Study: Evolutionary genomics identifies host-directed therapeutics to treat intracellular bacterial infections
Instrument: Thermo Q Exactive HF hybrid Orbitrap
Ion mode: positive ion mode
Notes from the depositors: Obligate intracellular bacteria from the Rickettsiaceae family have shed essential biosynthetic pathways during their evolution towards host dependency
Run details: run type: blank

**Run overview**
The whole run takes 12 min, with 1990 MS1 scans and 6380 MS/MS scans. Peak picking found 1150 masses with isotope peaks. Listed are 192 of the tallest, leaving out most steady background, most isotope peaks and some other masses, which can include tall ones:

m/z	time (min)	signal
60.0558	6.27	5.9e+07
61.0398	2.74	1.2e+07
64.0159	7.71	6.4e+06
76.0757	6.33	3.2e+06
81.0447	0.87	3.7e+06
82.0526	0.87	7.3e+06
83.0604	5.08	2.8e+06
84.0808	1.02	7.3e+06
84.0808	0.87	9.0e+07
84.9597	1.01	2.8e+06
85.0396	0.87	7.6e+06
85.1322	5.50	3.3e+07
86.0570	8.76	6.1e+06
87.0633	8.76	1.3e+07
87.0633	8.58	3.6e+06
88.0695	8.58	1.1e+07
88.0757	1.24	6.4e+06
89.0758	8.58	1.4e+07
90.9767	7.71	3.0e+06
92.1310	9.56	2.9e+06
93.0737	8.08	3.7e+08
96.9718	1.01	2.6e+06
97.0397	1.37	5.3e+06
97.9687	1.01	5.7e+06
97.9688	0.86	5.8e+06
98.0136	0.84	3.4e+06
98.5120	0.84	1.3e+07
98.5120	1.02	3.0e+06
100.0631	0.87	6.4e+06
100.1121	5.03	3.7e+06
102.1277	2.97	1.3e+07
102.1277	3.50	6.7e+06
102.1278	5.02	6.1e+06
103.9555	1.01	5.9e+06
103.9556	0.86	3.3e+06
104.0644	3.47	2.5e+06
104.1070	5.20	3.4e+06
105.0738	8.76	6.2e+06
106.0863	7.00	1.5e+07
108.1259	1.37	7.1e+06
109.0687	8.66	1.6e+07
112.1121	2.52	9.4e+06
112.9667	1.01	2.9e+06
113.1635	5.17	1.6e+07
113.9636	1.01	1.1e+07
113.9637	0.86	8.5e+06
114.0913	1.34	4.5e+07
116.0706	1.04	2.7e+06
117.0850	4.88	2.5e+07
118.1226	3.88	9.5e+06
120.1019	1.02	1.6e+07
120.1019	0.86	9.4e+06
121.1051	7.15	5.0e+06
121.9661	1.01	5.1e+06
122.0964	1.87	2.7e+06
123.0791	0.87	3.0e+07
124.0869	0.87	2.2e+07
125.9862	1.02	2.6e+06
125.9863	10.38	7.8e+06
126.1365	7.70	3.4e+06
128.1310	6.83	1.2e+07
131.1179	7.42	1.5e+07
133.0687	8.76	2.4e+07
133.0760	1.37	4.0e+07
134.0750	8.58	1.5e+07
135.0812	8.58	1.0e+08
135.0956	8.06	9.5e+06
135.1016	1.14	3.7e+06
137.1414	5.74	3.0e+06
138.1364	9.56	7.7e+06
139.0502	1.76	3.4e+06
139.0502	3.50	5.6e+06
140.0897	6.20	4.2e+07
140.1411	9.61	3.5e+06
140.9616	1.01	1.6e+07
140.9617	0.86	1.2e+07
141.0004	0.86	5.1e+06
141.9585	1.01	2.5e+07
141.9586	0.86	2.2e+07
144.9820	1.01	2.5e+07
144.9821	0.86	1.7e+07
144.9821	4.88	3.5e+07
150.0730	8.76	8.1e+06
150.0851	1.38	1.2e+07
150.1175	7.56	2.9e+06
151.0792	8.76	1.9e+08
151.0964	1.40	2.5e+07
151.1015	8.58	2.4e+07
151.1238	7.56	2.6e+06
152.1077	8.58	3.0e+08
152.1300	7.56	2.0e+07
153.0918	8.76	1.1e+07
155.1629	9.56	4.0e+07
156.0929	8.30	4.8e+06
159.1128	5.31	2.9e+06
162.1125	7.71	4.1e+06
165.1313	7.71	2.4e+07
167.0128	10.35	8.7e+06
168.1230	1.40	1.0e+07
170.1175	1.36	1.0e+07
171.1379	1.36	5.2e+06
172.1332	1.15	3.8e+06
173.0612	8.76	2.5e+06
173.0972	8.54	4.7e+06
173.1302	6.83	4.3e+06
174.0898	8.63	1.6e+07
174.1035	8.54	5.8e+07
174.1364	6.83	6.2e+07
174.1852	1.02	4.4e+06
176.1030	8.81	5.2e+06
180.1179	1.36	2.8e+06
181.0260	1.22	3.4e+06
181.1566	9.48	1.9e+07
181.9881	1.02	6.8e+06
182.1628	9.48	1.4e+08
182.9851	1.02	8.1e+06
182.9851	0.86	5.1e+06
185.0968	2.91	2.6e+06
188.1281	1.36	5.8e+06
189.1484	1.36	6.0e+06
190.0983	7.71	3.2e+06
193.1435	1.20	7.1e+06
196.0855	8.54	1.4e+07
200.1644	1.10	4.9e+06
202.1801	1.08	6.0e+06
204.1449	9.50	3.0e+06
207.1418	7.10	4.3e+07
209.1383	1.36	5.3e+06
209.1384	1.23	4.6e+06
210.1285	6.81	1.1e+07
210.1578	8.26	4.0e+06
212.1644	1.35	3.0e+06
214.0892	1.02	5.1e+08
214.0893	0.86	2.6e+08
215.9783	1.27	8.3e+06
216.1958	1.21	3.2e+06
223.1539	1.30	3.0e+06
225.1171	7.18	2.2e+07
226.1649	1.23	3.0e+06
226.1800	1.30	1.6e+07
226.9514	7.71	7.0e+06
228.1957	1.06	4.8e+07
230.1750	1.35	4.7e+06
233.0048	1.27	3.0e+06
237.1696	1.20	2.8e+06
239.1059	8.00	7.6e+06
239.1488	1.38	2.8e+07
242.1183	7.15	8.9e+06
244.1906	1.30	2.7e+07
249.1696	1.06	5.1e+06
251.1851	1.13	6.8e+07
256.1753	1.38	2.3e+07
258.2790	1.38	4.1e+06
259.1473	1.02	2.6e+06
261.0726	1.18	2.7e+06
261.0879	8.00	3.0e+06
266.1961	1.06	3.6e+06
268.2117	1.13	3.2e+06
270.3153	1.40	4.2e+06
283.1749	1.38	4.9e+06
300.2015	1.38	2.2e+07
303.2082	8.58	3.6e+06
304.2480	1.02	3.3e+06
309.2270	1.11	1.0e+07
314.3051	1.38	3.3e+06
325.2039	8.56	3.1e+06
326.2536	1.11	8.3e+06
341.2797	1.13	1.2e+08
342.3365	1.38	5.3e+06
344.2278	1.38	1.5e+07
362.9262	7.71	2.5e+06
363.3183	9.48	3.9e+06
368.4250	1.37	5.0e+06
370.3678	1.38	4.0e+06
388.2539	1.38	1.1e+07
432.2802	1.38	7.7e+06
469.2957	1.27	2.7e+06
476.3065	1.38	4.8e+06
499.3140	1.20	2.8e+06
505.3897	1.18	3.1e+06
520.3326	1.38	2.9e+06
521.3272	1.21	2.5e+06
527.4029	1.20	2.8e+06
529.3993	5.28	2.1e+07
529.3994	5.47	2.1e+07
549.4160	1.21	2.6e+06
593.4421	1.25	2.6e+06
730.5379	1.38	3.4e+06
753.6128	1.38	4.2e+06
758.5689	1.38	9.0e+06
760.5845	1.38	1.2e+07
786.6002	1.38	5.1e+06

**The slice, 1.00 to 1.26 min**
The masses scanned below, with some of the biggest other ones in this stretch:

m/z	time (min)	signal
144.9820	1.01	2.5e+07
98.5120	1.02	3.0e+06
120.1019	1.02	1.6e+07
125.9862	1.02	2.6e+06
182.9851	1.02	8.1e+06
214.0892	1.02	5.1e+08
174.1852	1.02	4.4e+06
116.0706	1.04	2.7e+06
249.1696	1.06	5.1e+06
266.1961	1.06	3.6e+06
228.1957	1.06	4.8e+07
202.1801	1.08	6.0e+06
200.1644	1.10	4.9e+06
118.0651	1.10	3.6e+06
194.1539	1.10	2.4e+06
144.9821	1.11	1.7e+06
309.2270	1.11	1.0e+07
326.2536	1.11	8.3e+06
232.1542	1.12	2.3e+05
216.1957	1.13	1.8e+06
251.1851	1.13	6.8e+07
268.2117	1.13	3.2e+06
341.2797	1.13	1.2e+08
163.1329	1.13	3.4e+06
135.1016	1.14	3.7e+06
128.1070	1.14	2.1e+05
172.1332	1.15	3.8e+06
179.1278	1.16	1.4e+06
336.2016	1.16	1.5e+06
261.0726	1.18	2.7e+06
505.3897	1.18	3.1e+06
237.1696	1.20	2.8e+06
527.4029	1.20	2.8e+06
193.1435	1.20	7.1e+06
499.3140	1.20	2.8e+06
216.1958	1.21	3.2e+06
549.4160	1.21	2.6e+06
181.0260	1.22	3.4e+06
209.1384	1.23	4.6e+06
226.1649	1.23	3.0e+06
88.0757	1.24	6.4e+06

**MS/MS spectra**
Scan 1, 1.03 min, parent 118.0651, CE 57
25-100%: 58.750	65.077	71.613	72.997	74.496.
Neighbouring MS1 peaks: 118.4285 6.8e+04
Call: Composition C8H8N+; not identified further. A better scan would help confirm this. Some main peaks are unassigned, so the spectrum may be mixed.

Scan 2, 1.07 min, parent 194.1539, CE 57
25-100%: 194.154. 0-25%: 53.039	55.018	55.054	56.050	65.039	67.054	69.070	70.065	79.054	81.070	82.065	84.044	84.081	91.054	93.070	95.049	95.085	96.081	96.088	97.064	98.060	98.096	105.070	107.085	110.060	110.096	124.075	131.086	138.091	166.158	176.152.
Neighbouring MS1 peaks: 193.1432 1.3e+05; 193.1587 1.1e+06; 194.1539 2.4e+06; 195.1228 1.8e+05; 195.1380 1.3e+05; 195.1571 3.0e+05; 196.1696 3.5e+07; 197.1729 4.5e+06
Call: Likely formula C12H19NO ([M+H]+, ion C12H20NO+).
Peak assignments:
- 53.039 C4H5+ (loss of C8H15NO)
- 55.018 C3H3O+ (loss of C9H17N)
- 55.054 C4H7+ (loss of C8H13NO)
- 56.050 C3H6N+ (loss of C9H14O)
- 65.039 C5H5+ (loss of C7H15NO)
- 67.054 C5H7+ (loss of C7H13NO)
- 69.070 C5H9+ (loss of C7H11NO)
- 70.065 C4H8N+ (loss of C8H12O)
- 79.054 C6H7+ (loss of C6H13NO)
- 81.070 C6H9+ (loss of C6H11NO)
- 82.065 C5H8N+ (loss of C7H12O)
- 84.044 C4H6NO+ (loss of C8H14)
- 84.081 C5H10N+ (loss of C7H10O)
- 91.054 C7H7+ (loss of C5H13NO)
- 93.070 C7H9+ (loss of C5H11NO)
- 95.049 C6H7O+ (loss of C6H13N)
- 95.085 C7H11+ (loss of C5H9NO)
- 96.081 C6H10N+ (loss of C6H10O)
- 97.064 C6H9O+ (loss of C6H11N)
- 98.060 C5H8NO+ (loss of C7H12)
- 98.096 C6H12N+ (loss of C6H8O)
- 105.070 C8H9+ (loss of C4H11NO)
- 107.085 C8H11+ (loss of C4H9NO)
- 110.060 C6H8NO+ (loss of C6H12)
- 110.096 C7H12N+ (loss of C5H8O)
- 124.075 C7H10NO+ (loss of C5H10)
- 131.086 C10H11+
- 138.091 C8H12NO+ (loss of C4H8)
- 166.158 C11H20N+ (loss of CO)
- 194.154 precursor
Candidates for C12H19NO [M+H]+, with the chance of each:
- 1-azatricyclo[7.3.1.05,13]tridecan-2-one, O=C1CCC2CCCC3CCCN1C32, p=0.15
- 4-methyl-9-azatricyclo[7.3.0.03,5]dodecan-8-one, CC1C2CCC(=O)N3CCCC3CC12, p=0.06
- C=CCC1CCCC(=O)N2CCCC12, p=0.05
- not listed, p=0.74

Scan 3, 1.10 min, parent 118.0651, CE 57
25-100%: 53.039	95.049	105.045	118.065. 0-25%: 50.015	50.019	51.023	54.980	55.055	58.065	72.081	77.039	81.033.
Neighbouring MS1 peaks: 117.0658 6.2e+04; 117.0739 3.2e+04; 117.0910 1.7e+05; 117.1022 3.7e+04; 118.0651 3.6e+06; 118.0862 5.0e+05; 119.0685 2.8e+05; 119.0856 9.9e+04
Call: Composition C8H8N+; not identified further.

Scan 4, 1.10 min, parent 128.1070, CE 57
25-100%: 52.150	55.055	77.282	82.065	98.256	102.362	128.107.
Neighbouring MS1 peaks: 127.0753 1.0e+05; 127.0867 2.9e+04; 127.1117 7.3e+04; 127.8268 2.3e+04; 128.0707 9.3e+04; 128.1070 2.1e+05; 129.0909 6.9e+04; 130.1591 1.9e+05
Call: Composition C7H14NO+; not identified further. A better scan would help confirm this.

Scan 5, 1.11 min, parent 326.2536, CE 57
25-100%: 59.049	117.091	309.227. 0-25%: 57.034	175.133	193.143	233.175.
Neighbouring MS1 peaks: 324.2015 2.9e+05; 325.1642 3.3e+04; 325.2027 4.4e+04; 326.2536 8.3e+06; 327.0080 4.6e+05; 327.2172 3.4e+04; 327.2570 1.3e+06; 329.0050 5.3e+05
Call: Likely PPG (5), CC(O)COC(C)COC(C)COC(C)COC(C)CO (C15H32O6, [M+NH4]+). Class: Organooxygen compounds.
Peak assignments:
- 57.034 C3H5O+
- 59.049 C3H7O+
- 117.091 C6H13O2+
- 175.133 C9H19O3+
- 233.175 C12H25O4+
- 309.227 C15H33O6+ (loss of NH3)
Candidates for C15H32O6 [M+NH4]+, with the chance of each:
- PPG (5), CC(O)COC(C)COC(C)COC(C)COC(C)CO, p=0.71
- OCCCOCCCOCCCOCCCOCCCO, p=0.09
- CC(O)COCC(C)OC(C)COCC(C)OC(C)CO, p=0.03
- not listed, p=0.17

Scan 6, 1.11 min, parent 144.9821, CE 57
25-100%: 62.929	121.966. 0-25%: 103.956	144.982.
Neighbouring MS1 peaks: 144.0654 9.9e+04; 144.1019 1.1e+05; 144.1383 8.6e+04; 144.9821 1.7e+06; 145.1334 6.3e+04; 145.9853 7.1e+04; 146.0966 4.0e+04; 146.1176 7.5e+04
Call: Reads as inorganic or metal-containing ion.

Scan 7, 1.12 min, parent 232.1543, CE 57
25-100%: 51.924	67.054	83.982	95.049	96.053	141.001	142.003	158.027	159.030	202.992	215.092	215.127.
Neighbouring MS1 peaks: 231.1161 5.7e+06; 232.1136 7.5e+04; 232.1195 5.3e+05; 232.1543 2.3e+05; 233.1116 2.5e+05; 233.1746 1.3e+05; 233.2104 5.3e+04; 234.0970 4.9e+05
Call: Best ion formula, uncertain: C11H22NO4+. Some main peaks are unassigned, so the spectrum may be mixed. The spectrum may be mixed.

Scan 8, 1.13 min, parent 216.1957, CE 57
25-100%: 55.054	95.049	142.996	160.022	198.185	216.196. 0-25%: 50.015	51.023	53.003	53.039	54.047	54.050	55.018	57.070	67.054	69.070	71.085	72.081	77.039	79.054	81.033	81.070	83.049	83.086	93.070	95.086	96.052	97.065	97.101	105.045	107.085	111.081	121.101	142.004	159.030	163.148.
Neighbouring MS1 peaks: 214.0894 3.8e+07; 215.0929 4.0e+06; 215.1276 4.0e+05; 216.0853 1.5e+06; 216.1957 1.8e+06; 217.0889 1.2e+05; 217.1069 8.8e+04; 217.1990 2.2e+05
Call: Best ion formula, uncertain: C12H26NO2+.
Peak assignments:
- 51.023 C4H3+
- 53.039 C4H5+
- 55.018 C3H3O+
- 55.054 C4H7+ (loss of C8H19NO2)
- 57.070 C4H9+ (loss of C8H17NO2)
- 67.054 C5H7+
- 69.070 C5H9+ (loss of C7H17NO2)
- 77.039 C6H5+
- 79.054 C6H7+
- 81.070 C6H9+
- 83.086 C6H11+ (loss of C6H15NO2)
- 93.070 C7H9+
- 95.049 C6H7O+
- 95.086 C7H11+
- 97.065 C6H9O+
- 97.101 C7H13+ (loss of C5H13NO2)
- 107.085 C8H11+
- 121.101 C9H13+
- 163.148 C12H19+ (loss of 2 H2O + NH3)
- 198.185 C12H24NO+ (loss of H2O)
- 216.196 precursor

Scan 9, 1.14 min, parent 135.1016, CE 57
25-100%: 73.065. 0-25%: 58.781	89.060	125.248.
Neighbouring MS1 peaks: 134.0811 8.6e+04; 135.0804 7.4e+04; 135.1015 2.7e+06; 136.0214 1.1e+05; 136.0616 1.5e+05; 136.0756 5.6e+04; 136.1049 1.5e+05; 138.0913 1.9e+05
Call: Likely 2-(2-Ethoxyethoxy)ethanol, CCOCCOCCO (C6H14O3, [M+H]+). Class: Organooxygen compounds.
Peak assignments:
- 73.065 C4H9O+ (piece *CCOCC)
- 89.060 C4H9O2+ (loss of C2H6O)
Candidates for C6H14O3 [M+H]+, with the chance of each:
- 2-(2-Ethoxyethoxy)ethanol, CCOCCOCCO, p=0.80
- not listed, p=0.20

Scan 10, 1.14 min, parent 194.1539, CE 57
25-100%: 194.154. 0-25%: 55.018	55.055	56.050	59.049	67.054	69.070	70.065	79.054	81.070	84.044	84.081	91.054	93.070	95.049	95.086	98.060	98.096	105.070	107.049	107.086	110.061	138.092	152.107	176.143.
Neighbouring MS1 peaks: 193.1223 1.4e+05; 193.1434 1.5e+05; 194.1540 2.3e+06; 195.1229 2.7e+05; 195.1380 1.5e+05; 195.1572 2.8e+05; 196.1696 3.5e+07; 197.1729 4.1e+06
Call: Likely formula C12H19NO ([M+H]+, ion C12H20NO+).
Peak assignments:
- 55.018 C3H3O+ (loss of C9H17N)
- 55.055 C4H7+ (loss of C8H13NO)
- 56.050 C3H6N+ (loss of C9H14O)
- 59.049 C3H7O+ (loss of C9H13N)
- 67.054 C5H7+ (loss of C7H13NO)
- 69.070 C5H9+ (loss of C7H11NO)
- 70.065 C4H8N+ (loss of C8H12O)
- 79.054 C6H7+ (loss of C6H13NO)
- 81.070 C6H9+ (loss of C6H11NO)
- 84.044 C4H6NO+ (loss of C8H14)
- 84.081 C5H10N+ (loss of C7H10O)
- 91.054 C7H7+ (loss of C5H13NO)
- 93.070 C7H9+ (loss of C5H11NO)
- 95.049 C6H7O+ (loss of C6H13N)
- 95.086 C7H11+ (loss of C5H9NO)
- 98.060 C5H8NO+ (loss of C7H12)
- 98.096 C6H12N+ (loss of C6H8O)
- 105.070 C8H9+ (loss of C4H11NO)
- 107.049 C7H7O+ (loss of C5H13N)
- 107.086 C8H11+ (loss of C4H9NO)
- 110.061 C6H8NO+ (loss of C6H12)
- 138.092 C8H12NO+ (loss of C4H8)
- 152.107 C9H14NO+ (loss of C3H6)
- 176.143 C12H18N+ (loss of H2O)
- 194.154 precursor
Candidates for C12H19NO [M+H]+, with the chance of each:
- 1-azatricyclo[7.3.1.05,13]tridecan-2-one, O=C1CCC2CCCC3CCCN1C32, p=0.15
- 4-methyl-9-azatricyclo[7.3.0.03,5]dodecan-8-one, CC1C2CCC(=O)N3CCCC3CC12, p=0.06
- C=CCC1CCCC(=O)N2CCCC12, p=0.05
- not listed, p=0.74

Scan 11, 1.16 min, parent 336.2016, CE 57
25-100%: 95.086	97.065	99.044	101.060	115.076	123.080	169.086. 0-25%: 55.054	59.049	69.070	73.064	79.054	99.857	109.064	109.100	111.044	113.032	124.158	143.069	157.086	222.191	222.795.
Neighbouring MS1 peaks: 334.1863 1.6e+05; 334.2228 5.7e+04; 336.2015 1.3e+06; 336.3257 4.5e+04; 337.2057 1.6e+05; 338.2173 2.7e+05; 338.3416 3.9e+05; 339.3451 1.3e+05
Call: Likely formula C15H26O7 ([M+NH4]+, ion C15H30NO7+).
Peak assignments:
- 55.054 C4H7+
- 59.049 C3H7O+
- 69.070 C5H9+
- 73.064 C4H9O+
- 79.054 C6H7+
- 95.086 C7H11+
- 97.065 C6H9O+
- 99.044 C5H7O2+
- 101.060 C5H9O2+
- 109.064 C7H9O+
- 109.100 C8H13+
- 111.044 C6H7O2+
- 115.076 C6H11O2+
- 123.080 C8H11O+
- 157.086 C8H13O3+ (loss of C7H17NO4)
- 169.086 C9H13O3+

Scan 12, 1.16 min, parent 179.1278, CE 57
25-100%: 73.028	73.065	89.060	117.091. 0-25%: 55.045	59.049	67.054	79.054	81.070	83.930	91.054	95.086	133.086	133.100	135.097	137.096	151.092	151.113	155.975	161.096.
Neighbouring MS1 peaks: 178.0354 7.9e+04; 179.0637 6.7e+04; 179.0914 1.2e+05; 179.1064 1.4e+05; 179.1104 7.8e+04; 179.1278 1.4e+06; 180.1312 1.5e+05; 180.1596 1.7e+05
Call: [M+H]+ of C8H18O4; best candidate, uncertain: 2-[2-(2-Ethoxyethoxy)ethoxy]ethanol, CCOCCOCCOCCO. Class: Organooxygen compounds.
Peak assignments:
- 59.049 C3H7O+ (loss of C5H12O3)
- 67.054 C5H7+
- 73.028 C3H5O2+
- 73.065 C4H9O+ (loss of C4H10O3)
- 79.054 C6H7+
- 81.070 C6H9+
- 89.060 C4H9O2+ (loss of C4H10O2)
- 91.054 C7H7+
- 95.086 C7H11+
- 117.091 C6H13O2+ (loss of C2H6O2)
- 133.086 C6H13O3+ (loss of C2H6O)
Candidates for C8H18O4 [M+H]+, with the chance of each:
- 2-[2-(2-Ethoxyethoxy)ethoxy]ethanol, CCOCCOCCOCCO, p=0.59
- not listed, p=0.41

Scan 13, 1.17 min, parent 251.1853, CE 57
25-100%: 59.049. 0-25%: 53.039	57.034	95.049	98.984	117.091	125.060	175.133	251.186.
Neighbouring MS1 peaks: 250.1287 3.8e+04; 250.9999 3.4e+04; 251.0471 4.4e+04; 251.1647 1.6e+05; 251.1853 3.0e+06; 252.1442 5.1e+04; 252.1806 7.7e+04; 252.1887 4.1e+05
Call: Composition C12H27O5+; not identified further.
Peak assignments:
- 57.034 C3H5O+
- 59.049 C3H7O+ (loss of C9H20O4)
- 117.091 C6H13O2+ (loss of C6H14O3)
- 251.186 precursor

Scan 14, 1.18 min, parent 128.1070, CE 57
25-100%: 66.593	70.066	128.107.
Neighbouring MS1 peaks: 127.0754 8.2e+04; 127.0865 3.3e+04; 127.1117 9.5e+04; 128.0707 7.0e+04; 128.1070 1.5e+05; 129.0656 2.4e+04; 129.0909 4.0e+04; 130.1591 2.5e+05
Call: Composition C7H14NO+; not identified further. A better scan would help confirm this.

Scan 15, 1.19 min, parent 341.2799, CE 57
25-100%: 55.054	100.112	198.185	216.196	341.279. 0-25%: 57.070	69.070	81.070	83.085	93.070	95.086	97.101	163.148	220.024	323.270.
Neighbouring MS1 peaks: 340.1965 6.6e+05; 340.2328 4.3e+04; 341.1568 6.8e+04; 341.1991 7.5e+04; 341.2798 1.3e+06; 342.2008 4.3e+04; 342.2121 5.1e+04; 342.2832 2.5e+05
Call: C19H36N2O3, seen as [M+H]+. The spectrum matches CUDA (internal standard), O=C(O)CCCCCCCCCCCN=C(O)NC1CCCCC1 (MSI level 2). Branching and double-bond position are not determined by this spectrum.
Peak assignments:
- 55.054 C4H7+
- 57.070 C4H9+
- 69.070 C5H9+
- 81.070 C6H9+
- 83.085 C6H11+
- 93.070 C7H9+
- 95.086 C7H11+
- 97.101 C7H13+
- 100.112 C6H14N+
- 163.148 C12H19+ (loss of C7H18N2O3)
- 198.185 C12H24NO+ (loss of C7H13NO2)
- 216.196 C12H26NO2+ (loss of C7H11NO)
- 323.270 C19H35N2O2+ (loss of H2O)
- 341.279 precursor

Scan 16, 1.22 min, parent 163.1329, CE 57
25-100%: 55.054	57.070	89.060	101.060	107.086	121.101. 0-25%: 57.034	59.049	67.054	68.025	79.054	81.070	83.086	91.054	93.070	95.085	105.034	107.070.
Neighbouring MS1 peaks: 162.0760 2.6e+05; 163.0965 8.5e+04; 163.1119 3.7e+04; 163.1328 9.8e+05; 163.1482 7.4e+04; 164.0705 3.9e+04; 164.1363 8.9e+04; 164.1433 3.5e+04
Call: Likely formula C8H18O3 ([M+H]+, ion C8H19O3+).
Peak assignments:
- 55.054 C4H7+
- 57.034 C3H5O+
- 57.070 C4H9+ (loss of C4H10O3)
- 59.049 C3H7O+ (loss of C5H12O2)
- 67.054 C5H7+
- 79.054 C6H7+
- 81.070 C6H9+
- 83.086 C6H11+
- 89.060 C4H9O2+ (loss of C4H10O)
- 93.070 C7H9+
- 95.085 C7H11+
- 101.060 C5H9O2+
- 107.070 C4H11O3+ (loss of C4H8)

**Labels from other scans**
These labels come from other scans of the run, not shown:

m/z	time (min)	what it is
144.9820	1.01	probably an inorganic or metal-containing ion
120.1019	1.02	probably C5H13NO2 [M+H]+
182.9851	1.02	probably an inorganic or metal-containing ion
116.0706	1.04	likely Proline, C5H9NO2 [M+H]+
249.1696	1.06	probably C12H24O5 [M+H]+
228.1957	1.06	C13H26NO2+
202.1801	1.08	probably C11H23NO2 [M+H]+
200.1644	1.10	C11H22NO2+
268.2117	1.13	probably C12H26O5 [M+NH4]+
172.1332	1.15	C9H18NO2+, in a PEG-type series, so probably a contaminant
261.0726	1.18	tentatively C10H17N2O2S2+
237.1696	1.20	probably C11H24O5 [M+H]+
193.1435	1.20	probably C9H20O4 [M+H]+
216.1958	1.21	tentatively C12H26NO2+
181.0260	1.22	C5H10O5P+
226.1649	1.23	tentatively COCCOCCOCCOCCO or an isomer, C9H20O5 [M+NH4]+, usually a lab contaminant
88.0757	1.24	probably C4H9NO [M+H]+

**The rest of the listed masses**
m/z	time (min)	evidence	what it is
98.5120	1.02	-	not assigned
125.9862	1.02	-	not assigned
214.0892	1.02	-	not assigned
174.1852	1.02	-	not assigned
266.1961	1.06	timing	probably [M+NH4]+ of the molecule that gives 249.1696 (C12H24O5)
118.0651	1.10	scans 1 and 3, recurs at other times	probably C8H8N+ (the spectrum may be mixed) (perhaps background, or a peak's tail)
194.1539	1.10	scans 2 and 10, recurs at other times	probably C12H19NO [M+H]+ (perhaps background, or a peak's tail)
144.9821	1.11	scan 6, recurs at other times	probably an inorganic or metal-containing ion (perhaps background, or a peak's tail)
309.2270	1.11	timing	probably [M+H]+ of the molecule that gives 326.2536 (likely PPG (5)), usually a lab contaminant
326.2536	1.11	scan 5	likely PPG (5), C15H32O6 [M+NH4]+, usually a lab contaminant
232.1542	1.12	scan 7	tentatively C11H22NO4+ (the spectrum may be mixed), in a PEG-type series, so probably a contaminant
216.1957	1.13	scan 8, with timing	C12H26NO2+, probably an in-source fragment of the molecule that gives 341.2797 (putatively CUDA (internal standard) or an isomer), often an added standard
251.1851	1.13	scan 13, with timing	probably [M+H]+ of the molecule that gives 268.2117 (C12H26O5)
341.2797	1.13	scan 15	putatively CUDA (internal standard) or an isomer, C19H36N2O3 [M+H]+, often an added standard
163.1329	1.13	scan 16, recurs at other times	probably C8H18O3 [M+H]+ (perhaps background, or a peak's tail)
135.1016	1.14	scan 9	likely 2-(2-Ethoxyethoxy)ethanol, C6H14O3 [M+H]+, usually a lab contaminant
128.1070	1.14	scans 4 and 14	probably C7H14NO+
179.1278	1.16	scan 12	tentatively 2-[2-(2-Ethoxyethoxy)ethoxy]ethanol, C8H18O4 [M+H]+, usually a lab contaminant
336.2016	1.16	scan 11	probably C15H26O7 [M+NH4]+, in a PEG-type series, so probably a contaminant
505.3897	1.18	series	probably an ethoxylated polymer, one of a series 44.026 Da apart in neutral mass
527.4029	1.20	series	probably an ethoxylated polymer, one of a series 44.026 Da apart in neutral mass
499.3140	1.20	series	probably an ethoxylated polymer, one of a series 44.026 Da apart in neutral mass
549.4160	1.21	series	probably an ethoxylated polymer, one of a series 44.026 Da apart in neutral mass
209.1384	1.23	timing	probably [M+H]+ of the molecule that gives 226.1649 (tentatively COCCOCCOCCOCCO or an isomer), usually a lab contaminant

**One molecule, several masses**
- At 1.06 min, 2 masses probably come from one molecule, C12H24O5: 249.1696 [M+H]+ and 266.1961 [M+NH4]+.
- At 1.11 min, 2 masses probably come from one molecule, likely PPG (5) (C15H32O6), usually a lab contaminant: 326.2536 [M+NH4]+ and 309.2270 [M+H]+.
- At 1.13 min, 2 masses probably come from one molecule, putatively CUDA (internal standard) or an isomer (C19H36N2O3), often an added standard: 341.2797 [M+H]+ and 216.1957 fragment.
- At 1.13 min, 2 masses probably come from one molecule, C12H26O5: 268.2117 [M+NH4]+ and 251.1851 [M+H]+.
- At 1.23 min, 2 masses probably come from one molecule, tentatively COCCOCCOCCOCCO or an isomer (C9H20O5), usually a lab contaminant: 226.1649 [M+NH4]+ and 209.1384 [M+H]+.